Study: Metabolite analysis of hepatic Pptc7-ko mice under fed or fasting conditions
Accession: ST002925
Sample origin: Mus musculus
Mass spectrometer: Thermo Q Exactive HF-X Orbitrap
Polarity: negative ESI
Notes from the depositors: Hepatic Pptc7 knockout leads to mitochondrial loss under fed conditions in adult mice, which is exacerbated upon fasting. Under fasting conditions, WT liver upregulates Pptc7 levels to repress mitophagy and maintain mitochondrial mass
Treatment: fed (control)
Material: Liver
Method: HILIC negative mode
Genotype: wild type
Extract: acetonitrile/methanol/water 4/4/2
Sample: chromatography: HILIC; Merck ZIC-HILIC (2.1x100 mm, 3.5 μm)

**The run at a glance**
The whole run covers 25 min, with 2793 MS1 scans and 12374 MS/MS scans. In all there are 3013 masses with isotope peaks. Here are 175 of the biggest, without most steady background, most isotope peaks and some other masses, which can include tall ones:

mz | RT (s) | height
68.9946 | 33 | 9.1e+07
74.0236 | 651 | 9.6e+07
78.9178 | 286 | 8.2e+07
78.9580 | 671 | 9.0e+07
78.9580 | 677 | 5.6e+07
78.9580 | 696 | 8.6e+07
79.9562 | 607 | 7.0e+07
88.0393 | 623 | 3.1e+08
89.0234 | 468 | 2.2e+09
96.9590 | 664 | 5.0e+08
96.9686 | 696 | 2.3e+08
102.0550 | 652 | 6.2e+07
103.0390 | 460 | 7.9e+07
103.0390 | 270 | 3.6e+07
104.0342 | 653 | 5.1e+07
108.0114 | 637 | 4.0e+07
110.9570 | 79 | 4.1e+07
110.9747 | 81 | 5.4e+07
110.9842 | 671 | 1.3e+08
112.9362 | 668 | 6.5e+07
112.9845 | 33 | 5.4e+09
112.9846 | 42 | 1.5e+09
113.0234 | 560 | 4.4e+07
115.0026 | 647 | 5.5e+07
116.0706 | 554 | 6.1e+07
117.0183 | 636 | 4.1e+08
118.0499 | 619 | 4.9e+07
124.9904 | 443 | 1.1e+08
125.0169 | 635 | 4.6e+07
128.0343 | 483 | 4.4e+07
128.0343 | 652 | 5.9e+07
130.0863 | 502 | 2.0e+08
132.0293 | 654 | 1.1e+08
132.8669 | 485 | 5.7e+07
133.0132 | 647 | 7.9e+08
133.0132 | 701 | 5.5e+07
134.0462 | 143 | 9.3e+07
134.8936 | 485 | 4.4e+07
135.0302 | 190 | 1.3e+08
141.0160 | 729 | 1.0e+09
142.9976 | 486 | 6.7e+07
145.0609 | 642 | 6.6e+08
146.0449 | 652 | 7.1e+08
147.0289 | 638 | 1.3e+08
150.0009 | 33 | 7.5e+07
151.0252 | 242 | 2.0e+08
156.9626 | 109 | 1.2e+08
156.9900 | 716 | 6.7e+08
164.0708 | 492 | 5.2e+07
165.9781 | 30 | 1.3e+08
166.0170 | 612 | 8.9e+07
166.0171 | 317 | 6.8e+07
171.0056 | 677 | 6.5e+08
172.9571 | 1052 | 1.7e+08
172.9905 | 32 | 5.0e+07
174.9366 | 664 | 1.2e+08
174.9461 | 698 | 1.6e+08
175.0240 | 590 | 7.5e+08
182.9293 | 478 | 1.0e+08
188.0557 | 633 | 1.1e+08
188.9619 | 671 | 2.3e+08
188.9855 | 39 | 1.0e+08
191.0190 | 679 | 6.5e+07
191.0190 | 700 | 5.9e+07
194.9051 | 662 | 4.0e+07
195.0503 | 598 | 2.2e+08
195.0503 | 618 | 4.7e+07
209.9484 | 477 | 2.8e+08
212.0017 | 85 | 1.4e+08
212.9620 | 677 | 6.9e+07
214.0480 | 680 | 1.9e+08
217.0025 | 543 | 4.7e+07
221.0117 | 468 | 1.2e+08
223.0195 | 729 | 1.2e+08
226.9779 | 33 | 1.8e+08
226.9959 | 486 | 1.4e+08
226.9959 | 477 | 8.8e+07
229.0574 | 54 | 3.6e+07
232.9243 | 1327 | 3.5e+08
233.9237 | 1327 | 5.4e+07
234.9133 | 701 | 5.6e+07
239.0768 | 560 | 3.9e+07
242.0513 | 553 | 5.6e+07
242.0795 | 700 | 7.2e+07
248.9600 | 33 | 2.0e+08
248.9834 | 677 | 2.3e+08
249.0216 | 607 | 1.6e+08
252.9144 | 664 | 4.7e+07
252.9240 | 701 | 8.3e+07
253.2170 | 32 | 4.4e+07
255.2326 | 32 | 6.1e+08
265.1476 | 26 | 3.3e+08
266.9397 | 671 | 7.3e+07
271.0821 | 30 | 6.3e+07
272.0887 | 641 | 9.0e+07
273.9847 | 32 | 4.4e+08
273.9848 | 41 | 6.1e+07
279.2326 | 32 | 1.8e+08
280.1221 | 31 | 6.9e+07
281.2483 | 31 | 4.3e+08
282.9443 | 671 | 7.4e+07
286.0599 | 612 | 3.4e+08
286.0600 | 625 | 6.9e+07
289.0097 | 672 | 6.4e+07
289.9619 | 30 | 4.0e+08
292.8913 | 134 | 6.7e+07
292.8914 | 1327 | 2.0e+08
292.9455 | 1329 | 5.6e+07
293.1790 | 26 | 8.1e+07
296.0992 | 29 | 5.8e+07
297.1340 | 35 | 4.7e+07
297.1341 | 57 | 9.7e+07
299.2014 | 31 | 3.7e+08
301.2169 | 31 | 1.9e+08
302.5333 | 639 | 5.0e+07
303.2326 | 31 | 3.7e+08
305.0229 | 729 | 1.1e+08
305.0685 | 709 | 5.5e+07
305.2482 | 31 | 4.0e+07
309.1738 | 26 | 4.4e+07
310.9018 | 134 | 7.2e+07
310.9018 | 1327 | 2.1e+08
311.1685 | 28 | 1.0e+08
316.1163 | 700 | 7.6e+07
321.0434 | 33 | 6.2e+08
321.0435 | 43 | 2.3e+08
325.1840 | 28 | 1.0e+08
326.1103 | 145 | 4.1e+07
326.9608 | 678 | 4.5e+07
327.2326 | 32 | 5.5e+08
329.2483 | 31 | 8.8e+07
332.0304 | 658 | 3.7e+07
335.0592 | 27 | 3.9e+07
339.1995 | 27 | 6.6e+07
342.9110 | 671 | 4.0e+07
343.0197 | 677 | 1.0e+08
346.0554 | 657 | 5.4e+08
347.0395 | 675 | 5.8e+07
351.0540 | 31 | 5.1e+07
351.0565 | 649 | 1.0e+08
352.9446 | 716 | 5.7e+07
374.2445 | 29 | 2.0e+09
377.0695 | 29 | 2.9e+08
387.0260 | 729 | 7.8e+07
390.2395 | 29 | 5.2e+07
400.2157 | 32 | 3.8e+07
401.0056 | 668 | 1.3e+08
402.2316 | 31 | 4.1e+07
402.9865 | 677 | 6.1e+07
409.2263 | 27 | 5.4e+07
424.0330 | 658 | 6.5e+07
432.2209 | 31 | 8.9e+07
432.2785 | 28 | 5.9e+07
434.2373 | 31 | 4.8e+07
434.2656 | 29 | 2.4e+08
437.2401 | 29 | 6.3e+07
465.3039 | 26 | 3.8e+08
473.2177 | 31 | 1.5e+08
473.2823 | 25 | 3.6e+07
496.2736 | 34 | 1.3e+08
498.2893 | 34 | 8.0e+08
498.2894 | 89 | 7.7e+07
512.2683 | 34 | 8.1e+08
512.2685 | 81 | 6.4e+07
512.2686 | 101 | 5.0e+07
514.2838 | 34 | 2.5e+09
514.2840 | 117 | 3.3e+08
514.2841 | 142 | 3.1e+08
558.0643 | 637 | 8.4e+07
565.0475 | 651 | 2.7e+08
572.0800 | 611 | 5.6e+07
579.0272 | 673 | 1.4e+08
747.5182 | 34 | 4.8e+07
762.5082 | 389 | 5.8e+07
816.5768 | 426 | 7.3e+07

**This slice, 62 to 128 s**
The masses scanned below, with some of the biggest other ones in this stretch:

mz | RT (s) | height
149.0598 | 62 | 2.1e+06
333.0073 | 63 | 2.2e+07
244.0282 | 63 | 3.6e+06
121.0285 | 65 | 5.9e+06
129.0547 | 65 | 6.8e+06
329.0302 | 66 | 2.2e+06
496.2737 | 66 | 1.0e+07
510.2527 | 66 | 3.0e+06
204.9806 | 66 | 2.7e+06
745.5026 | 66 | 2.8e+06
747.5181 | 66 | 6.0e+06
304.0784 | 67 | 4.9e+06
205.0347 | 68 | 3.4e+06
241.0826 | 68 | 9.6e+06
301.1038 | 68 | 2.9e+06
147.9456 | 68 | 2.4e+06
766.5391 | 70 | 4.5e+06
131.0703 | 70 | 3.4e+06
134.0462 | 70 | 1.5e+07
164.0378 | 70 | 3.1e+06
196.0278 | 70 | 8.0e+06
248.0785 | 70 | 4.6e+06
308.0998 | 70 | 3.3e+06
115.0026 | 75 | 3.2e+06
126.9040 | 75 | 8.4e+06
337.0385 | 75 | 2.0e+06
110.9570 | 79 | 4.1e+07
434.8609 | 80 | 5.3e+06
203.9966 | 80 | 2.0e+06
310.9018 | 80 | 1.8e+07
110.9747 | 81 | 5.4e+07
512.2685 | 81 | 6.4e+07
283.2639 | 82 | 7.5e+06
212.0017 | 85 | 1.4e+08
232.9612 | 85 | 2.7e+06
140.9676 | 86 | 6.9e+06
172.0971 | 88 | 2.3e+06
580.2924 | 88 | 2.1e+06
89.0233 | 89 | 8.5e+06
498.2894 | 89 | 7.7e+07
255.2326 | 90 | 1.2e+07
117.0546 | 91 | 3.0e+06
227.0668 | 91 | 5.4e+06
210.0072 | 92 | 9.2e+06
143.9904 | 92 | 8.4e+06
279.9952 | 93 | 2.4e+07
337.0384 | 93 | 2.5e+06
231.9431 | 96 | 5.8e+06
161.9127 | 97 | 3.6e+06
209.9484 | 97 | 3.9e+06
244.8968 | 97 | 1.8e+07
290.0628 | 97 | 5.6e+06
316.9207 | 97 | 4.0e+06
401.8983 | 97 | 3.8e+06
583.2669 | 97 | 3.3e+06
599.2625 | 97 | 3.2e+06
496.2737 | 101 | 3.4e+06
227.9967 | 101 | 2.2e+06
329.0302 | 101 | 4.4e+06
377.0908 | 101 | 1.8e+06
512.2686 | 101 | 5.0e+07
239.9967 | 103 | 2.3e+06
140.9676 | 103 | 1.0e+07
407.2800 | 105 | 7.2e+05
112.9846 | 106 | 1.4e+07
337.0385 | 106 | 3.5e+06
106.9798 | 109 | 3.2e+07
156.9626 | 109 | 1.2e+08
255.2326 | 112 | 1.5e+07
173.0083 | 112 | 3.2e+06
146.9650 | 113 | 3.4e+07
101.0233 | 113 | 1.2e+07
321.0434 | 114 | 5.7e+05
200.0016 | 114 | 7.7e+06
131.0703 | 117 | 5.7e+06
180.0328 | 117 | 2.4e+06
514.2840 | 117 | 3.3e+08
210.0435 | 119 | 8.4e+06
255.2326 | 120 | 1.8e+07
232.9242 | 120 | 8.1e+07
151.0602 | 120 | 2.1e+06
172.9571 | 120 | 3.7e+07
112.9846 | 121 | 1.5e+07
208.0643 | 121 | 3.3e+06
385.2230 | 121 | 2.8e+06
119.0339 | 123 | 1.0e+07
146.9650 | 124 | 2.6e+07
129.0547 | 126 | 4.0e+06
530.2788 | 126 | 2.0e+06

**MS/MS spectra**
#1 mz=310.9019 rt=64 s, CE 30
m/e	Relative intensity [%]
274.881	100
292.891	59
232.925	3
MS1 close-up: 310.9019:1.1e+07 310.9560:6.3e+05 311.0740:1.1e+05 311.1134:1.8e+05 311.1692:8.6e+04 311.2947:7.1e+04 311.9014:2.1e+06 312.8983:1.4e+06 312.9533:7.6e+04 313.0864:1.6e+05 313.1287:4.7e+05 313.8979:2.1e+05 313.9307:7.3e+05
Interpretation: Likely inorganic or metal-containing ion. This scan alone may not settle the call. Confidence 0.78.

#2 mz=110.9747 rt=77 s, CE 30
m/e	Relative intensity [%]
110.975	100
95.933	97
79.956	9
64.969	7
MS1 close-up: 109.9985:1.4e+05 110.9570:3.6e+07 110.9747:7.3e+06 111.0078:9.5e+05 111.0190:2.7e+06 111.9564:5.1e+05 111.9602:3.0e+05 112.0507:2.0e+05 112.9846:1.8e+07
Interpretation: Likely inorganic or metal-containing ion. Confidence 0.80. The spectrum may be mixed.

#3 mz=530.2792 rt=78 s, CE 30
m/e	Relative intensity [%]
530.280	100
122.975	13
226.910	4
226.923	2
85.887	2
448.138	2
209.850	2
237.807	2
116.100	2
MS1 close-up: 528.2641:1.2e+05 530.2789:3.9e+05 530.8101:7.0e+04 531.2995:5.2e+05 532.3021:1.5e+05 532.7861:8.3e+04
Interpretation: Tentative formulas, best first: C26H44NO8S- 0.11.

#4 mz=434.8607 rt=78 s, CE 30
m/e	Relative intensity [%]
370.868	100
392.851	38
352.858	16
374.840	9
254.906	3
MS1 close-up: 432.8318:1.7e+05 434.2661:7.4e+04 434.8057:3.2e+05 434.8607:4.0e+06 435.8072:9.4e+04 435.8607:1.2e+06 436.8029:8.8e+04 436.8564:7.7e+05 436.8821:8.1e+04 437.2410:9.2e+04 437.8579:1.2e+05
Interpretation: Likely inorganic or metal-containing ion. Confidence 0.80.

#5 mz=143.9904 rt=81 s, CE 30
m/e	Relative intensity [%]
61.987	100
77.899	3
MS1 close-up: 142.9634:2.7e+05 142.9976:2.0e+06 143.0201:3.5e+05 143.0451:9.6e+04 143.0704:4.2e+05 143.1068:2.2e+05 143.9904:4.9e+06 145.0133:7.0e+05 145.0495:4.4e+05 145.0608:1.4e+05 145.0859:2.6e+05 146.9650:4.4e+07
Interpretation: Likely salt cluster ion: C2H3NO5Na-. This scan alone may not settle the call. Confidence 0.94.

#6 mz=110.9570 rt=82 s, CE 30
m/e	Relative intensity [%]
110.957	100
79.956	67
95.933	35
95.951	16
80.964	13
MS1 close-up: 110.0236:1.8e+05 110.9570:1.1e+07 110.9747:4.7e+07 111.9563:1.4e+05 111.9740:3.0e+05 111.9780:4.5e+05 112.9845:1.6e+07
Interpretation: Likely inorganic or metal-containing ion. This scan alone may not settle the call. Confidence 0.77. The spectrum may be mixed.

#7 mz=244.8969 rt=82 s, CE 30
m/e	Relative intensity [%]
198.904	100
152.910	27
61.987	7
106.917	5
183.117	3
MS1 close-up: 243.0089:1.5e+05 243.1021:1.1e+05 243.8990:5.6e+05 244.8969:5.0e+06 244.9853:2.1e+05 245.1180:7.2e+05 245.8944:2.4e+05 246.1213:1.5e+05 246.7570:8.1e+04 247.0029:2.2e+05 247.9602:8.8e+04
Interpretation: Likely inorganic or metal-containing ion. Confidence 0.80.

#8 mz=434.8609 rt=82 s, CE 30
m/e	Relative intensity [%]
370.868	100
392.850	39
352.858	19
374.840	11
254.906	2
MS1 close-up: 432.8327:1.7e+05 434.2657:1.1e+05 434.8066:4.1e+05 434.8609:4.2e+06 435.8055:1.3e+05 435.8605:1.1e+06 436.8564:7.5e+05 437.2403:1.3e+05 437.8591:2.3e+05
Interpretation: Likely inorganic or metal-containing ion. Confidence 0.80.

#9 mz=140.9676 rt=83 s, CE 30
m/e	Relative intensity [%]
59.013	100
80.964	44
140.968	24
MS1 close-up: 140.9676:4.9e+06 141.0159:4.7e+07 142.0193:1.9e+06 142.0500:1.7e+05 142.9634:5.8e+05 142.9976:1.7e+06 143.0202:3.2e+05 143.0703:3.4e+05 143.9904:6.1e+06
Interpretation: Likely formula C2H6O3S2 ([M-H]-, ion C2H5O3S2-). This scan alone may not settle the call. Confidence 0.70. The spectrum may be mixed.
Candidates for C2H6O3S2 [M-H]-, with the chance of each:
2-Mercaptoethanesulfonic acid, O=S(=O)(O)CCS 0.32
something else 0.68
Peak formulas, by exact mass:
59.013: C2H3O2- (loss of H2OS2)
80.964: HO3S- (loss of C2H4S)
140.968: C2H5O3S2- (precursor)

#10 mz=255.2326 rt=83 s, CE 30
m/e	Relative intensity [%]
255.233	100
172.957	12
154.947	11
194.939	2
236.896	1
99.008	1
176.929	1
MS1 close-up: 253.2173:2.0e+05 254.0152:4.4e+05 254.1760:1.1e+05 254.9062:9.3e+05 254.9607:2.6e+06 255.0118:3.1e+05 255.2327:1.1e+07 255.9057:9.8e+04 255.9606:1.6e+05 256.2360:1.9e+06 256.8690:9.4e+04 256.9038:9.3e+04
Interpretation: Likely formula C16H32O2 ([M-H]-, ion C16H31O2-).

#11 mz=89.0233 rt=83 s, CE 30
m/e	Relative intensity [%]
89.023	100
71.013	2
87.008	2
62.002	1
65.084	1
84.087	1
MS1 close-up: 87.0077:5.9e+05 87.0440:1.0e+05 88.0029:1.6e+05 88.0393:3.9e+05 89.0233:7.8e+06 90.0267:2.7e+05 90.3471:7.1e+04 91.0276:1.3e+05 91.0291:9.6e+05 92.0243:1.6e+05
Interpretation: Losses from the precursor: H2O to 71.013.

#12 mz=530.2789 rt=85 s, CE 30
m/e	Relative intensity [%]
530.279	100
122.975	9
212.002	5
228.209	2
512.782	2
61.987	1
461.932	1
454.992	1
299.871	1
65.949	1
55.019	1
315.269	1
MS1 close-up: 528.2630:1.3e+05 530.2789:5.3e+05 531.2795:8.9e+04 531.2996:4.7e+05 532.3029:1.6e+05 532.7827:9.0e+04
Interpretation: Tentative formulas, best first: C26H44NO8S- 0.18.

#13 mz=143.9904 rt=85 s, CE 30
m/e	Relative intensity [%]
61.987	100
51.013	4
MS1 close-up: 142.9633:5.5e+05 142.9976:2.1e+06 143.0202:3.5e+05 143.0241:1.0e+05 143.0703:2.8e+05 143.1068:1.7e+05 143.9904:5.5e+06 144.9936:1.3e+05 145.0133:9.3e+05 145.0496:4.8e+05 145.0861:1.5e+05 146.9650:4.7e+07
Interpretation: Likely salt cluster ion: C2H3NO5Na-. This scan alone may not settle the call. Confidence 0.95.

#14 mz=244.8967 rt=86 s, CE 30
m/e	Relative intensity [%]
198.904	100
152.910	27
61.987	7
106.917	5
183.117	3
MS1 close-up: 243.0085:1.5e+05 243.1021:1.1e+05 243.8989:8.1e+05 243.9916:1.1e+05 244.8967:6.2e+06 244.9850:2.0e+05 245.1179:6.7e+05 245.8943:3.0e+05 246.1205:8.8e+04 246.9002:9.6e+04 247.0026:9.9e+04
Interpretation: Likely inorganic or metal-containing ion. Confidence 0.80.

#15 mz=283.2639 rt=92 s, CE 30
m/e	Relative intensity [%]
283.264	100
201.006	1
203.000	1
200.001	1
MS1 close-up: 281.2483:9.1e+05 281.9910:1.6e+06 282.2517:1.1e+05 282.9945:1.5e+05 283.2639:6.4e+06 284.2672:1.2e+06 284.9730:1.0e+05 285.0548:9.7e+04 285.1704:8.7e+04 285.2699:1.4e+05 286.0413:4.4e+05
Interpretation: Best ion formula, uncertain: C18H35O2-.

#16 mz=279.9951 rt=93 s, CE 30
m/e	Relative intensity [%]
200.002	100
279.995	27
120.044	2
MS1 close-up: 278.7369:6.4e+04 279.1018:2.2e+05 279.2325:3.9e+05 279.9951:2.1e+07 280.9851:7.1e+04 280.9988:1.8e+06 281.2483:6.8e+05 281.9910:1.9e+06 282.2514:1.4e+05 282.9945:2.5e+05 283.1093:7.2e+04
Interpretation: Likely formula C8H11NO6S2 ([M-H]-, ion C8H10NO6S2-). Confidence 0.98.
Peak formulas, by exact mass:
200.002: C7H6NO4S- (loss of CH4O2S)
279.995: C8H10NO6S2- (precursor)

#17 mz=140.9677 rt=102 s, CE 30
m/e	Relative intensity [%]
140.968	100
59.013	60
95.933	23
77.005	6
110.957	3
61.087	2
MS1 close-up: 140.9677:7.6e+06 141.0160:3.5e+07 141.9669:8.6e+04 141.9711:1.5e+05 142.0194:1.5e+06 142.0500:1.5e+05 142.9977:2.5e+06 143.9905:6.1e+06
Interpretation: The ion is C2H5O3S2-. Confidence 0.91.
Peak formulas, by exact mass:
59.013: C2H3O2- (loss of H2OS2)
77.005: C2H5OS- (loss of O2S)
110.957: CH3O2S2- (loss of CH2O)
140.968: C2H5O3S2- (precursor)

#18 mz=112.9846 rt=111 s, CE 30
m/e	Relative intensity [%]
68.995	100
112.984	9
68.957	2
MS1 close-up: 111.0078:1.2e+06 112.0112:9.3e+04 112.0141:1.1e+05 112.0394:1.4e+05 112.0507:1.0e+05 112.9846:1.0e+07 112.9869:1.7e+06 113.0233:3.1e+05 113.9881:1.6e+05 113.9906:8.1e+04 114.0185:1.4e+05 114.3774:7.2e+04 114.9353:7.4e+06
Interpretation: [M-H]- of C2HF3O2, probably Trifluoroacetic acid, O=C(O)C(F)(F)F. This scan alone may not settle the call. Confidence 0.77.
Candidates for C2HF3O2 [M-H]-, with the chance of each:
Trifluoroacetic acid, O=C(O)C(F)(F)F 0.77
something else 0.23
Peak formulas, by exact mass:
68.995: CF3- (loss of CO2)
112.984: C2F3O2- (precursor)

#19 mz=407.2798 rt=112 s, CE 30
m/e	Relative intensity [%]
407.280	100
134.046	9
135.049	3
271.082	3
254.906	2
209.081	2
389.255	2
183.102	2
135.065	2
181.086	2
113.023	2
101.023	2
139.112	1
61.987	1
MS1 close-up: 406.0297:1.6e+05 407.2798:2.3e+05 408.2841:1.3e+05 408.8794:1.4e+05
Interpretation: No confident match or formula.

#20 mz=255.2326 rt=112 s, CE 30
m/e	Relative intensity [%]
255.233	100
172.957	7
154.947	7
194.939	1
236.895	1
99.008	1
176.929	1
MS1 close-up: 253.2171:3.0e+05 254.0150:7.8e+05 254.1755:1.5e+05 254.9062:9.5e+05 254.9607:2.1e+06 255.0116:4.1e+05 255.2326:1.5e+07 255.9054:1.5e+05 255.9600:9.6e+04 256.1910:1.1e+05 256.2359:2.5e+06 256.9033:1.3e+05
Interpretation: Likely formula C16H32O2 ([M-H]-, ion C16H31O2-).

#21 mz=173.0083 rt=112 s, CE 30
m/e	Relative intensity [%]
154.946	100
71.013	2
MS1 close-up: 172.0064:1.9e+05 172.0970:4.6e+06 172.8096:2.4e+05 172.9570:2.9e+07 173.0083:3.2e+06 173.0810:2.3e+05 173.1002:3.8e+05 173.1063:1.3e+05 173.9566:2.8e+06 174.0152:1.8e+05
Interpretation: Best ion formula, uncertain: C6H5O6-. The call may need more than this one scan. Much of the strong signal is not assigned to this ion. The spectrum may be mixed.

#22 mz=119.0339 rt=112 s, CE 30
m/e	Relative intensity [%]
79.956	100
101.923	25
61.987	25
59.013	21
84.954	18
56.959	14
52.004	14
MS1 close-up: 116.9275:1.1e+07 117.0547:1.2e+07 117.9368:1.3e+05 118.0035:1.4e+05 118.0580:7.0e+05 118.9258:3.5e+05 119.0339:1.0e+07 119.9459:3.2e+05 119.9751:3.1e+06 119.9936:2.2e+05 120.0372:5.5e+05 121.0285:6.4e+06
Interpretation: Best ion formula, uncertain: C4H7O4-. Another ion of the same compound would help confirm this.

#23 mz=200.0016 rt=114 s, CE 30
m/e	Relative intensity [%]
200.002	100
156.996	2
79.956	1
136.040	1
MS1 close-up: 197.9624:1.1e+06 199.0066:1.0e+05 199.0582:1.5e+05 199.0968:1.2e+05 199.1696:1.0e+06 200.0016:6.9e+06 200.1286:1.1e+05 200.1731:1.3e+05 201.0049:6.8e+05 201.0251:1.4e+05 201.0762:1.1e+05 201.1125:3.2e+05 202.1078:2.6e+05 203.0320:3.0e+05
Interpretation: Likely formula C7H7NO4S ([M-H]-, ion C7H6NO4S-). Confidence 1.00. Class: Benzene and substituted derivatives.
Candidates for C7H7NO4S [M-H]-, with the chance of each:
2-carbamoylbenzenesulfonic acid, NC(=O)c1ccccc1S(=O)(=O)O 0.12
3-carbamoylbenzene-1-sulfonic acid, NC(=O)c1cccc(S(=O)(=O)O)c1 0.11
4-carbamoylbenzenesulfonic acid, NC(=O)c1ccc(S(=O)(=O)O)cc1 0.04
something else 0.73
Peak formulas, by exact mass:
136.040: C7H6NO2- (loss of O2S)
156.996: C6H5O3S- (loss of HNCO)
200.002: C7H6NO4S- (precursor)

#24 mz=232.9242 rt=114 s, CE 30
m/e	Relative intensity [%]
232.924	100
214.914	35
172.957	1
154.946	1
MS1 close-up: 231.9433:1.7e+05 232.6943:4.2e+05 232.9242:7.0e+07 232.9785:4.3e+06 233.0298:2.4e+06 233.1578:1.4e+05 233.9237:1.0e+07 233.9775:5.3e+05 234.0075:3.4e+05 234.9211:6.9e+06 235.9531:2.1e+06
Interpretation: Likely inorganic or metal-containing ion. Confidence 0.80.

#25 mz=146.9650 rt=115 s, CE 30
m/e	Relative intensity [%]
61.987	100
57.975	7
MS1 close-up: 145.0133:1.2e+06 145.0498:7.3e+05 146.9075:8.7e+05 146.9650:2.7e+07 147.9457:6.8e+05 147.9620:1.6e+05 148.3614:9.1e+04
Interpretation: Likely inorganic or metal-containing ion. Confidence 0.65.

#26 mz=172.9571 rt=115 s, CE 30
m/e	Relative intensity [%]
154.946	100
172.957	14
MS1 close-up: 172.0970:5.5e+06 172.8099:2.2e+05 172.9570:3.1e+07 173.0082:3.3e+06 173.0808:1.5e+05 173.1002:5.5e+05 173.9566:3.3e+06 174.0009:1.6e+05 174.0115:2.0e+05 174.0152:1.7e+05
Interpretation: Likely inorganic or metal-containing ion. Confidence 0.80.

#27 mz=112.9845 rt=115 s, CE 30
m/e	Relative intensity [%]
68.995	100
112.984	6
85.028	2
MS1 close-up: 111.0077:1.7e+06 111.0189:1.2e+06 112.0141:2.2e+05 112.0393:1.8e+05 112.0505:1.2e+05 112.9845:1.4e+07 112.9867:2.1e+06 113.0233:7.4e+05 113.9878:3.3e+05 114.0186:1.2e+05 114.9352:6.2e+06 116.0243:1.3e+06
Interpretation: Tentatively Trifluoroacetic acid, O=C(O)C(F)(F)F (C2HF3O2, [M-H]-). Confidence 0.65. Class: Carboxylic acids and derivatives.
Candidates for C2HF3O2 [M-H]-, with the chance of each:
Trifluoroacetic acid, O=C(O)C(F)(F)F 0.65
something else 0.35
Peak formulas, by exact mass:
68.995: CF3- (loss of CO2)
112.984: C2F3O2- (precursor)

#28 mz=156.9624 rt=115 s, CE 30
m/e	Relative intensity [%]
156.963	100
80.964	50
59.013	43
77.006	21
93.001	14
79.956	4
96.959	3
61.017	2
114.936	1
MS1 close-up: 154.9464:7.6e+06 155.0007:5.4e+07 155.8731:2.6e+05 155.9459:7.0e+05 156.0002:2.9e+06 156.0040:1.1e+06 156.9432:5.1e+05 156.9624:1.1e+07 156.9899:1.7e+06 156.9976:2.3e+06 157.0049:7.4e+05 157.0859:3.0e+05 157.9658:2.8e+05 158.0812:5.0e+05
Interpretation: Tentatively 1-hydroxy-2-sulfosulfanylethane, O=S(=O)(O)SCCO (C2H6O4S2, [M-H]-). Confidence 0.68.
Candidates for C2H6O4S2 [M-H]-, with the chance of each:
1-hydroxy-2-sulfosulfanylethane, O=S(=O)(O)SCCO 0.68
sulfosulfanyloxyethane, CCOSS(=O)(=O)O 0.06
something else 0.26
Peak formulas, by exact mass:
59.013: C2H3O2- (loss of H2O2S2)
77.006: C2H5OS- (loss of SO3)
80.964: HO3S- (loss of C2H4OS)
93.001: C2H5O2S- (loss of O2S)
96.959: HO4S- (loss of C2H4S)
156.963: C2H5O4S2- (precursor)

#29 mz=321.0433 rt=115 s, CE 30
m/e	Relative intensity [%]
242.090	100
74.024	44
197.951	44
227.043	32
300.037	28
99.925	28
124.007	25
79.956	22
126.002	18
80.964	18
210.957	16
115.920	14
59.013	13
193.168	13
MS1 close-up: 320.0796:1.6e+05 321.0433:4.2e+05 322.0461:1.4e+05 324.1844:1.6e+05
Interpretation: No confident match or formula.

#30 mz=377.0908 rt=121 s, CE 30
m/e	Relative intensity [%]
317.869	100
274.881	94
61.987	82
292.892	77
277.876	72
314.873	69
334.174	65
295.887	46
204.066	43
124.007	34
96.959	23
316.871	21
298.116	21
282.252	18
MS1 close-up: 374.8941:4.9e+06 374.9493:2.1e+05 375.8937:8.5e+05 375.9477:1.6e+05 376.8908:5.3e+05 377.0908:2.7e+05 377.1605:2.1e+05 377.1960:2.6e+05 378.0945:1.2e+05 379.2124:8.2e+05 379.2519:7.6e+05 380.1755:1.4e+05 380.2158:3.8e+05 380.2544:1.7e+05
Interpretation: No confident match or formula. The spectrum may be mixed.

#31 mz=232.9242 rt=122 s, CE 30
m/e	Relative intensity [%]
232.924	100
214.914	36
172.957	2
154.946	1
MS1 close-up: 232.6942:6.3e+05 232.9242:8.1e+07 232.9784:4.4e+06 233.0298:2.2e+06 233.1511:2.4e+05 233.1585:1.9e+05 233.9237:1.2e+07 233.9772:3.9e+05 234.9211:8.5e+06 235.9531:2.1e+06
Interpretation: Likely inorganic or metal-containing ion. Confidence 0.80.

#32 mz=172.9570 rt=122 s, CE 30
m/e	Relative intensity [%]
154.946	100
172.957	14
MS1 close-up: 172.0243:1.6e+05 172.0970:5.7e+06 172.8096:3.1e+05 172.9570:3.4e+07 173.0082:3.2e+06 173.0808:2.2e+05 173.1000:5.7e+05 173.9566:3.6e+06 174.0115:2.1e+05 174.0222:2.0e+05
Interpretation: Losses from the precursor: H2O to 154.946. Tentative formulas, best first: C5H2ClN2OS- 0.25.

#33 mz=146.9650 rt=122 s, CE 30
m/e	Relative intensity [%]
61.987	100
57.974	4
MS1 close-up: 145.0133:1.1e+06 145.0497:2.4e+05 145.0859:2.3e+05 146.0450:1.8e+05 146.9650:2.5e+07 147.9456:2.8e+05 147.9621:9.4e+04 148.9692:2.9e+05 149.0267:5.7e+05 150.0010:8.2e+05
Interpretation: Likely inorganic or metal-containing ion. Confidence 0.65.

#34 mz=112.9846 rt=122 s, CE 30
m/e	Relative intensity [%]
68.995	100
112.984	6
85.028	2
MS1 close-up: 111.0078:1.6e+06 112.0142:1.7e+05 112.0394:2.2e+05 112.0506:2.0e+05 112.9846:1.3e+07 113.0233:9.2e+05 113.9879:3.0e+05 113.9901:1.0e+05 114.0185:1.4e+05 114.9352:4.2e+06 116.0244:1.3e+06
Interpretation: Tentatively Trifluoroacetic acid, O=C(O)C(F)(F)F (C2HF3O2, [M-H]-). Confidence 0.65. Class: Carboxylic acids and derivatives.
Candidates for C2HF3O2 [M-H]-, with the chance of each:
Trifluoroacetic acid, O=C(O)C(F)(F)F 0.65
something else 0.35
Peak formulas, by exact mass:
68.995: CF3- (loss of CO2)
112.984: C2F3O2- (precursor)

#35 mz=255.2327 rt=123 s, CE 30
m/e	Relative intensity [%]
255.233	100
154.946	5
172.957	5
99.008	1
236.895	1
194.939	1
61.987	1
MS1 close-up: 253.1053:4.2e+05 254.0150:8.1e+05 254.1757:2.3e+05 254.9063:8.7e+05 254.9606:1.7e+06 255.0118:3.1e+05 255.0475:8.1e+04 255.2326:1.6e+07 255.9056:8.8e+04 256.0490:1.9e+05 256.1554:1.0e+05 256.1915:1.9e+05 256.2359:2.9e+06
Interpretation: Best ion formula, uncertain: C16H31O2-.

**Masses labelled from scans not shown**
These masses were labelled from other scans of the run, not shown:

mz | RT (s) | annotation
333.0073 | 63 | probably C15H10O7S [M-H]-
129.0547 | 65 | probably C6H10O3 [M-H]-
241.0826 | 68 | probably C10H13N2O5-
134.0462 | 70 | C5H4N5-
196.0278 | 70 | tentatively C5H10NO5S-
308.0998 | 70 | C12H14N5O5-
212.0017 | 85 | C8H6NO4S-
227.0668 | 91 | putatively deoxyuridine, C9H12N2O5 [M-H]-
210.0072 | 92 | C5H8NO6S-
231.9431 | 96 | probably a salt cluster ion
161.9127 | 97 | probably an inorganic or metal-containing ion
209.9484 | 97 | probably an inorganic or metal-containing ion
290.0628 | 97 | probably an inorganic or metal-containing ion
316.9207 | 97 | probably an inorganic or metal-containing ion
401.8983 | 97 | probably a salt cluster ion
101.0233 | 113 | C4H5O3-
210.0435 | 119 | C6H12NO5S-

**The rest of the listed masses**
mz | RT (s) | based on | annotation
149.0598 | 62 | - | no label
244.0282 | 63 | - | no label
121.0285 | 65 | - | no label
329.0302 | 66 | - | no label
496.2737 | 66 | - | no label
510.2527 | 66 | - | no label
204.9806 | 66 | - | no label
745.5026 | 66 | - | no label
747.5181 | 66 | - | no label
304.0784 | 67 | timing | probably [M+NO3]- of the molecule that gives 241.0826 (C10H14N2O5)
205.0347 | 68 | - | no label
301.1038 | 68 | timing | probably [M+CH3COO]- of the molecule that gives 241.0826 (C10H14N2O5)
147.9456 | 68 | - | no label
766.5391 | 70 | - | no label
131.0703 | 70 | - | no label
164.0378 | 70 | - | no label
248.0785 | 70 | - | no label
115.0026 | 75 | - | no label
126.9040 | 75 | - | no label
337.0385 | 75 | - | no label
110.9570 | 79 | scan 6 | probably an inorganic or metal-containing ion
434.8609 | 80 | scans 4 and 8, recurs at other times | probably an inorganic or metal-containing ion (perhaps background, or a peak's tail)
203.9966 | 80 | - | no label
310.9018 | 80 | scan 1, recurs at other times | probably an inorganic or metal-containing ion (perhaps background, or a peak's tail)
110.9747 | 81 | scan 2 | probably an inorganic or metal-containing ion
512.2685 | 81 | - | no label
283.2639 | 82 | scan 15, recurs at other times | tentatively C18H35O2- (perhaps background, or a peak's tail)
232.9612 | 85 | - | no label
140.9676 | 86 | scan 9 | probably C2H6O3S2 [M-H]- (the spectrum may be mixed)
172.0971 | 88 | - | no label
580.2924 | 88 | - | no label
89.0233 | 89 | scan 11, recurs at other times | no label (perhaps background, or a peak's tail)
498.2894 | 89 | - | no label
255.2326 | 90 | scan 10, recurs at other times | probably C16H32O2 [M-H]- (perhaps background, or a peak's tail)
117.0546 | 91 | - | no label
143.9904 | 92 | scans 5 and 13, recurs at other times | probably a salt cluster ion (perhaps background, or a peak's tail)
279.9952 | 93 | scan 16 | probably C8H11NO6S2 [M-H]-
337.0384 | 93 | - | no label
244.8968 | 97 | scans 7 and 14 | probably an inorganic or metal-containing ion
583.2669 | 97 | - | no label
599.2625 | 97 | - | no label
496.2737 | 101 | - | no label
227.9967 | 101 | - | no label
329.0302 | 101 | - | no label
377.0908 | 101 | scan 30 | no label
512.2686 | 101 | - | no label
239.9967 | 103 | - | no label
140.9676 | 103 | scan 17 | C2H5O3S2-
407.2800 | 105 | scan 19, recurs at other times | no label (perhaps background, or a peak's tail)
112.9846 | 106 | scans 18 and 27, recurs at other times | likely Trifluoroacetic acid, C2HF3O2 [M-H]-, usually a lab contaminant (perhaps background, or a peak's tail)
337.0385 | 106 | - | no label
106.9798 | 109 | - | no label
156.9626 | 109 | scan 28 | tentatively 1-hydroxy-2-sulfosulfanylethane, C2H6O4S2 [M-H]-
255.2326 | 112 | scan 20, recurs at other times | probably C16H32O2 [M-H]- (perhaps background, or a peak's tail)
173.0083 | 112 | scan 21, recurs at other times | tentatively C6H5O6- (the spectrum may be mixed) (perhaps background, or a peak's tail)
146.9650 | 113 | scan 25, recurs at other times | probably an inorganic or metal-containing ion (perhaps background, or a peak's tail)
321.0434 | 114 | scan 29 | no label
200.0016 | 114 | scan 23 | probably C7H7NO4S [M-H]-
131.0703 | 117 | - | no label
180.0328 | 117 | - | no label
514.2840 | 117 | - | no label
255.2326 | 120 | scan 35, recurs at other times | tentatively C16H31O2- (perhaps background, or a peak's tail)
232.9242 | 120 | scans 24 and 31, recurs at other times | probably an inorganic or metal-containing ion (perhaps background, or a peak's tail)
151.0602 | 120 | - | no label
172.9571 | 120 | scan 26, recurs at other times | probably an inorganic or metal-containing ion (perhaps background, or a peak's tail)
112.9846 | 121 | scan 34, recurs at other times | tentatively Trifluoroacetic acid, C2HF3O2 [M-H]-, usually a lab contaminant (perhaps background, or a peak's tail)
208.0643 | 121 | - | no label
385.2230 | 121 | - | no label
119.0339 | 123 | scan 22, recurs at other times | tentatively C4H7O4- (perhaps background, or a peak's tail)
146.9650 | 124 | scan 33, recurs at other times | probably an inorganic or metal-containing ion (perhaps background, or a peak's tail)
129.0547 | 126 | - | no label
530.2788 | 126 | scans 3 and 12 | no label

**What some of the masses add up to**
- At 68 s, 3 masses probably come from one molecule, C10H14N2O5: 241.0826 [M-H]-, 301.1038 [M+CH3COO]- and 304.0784 [M+NO3]-.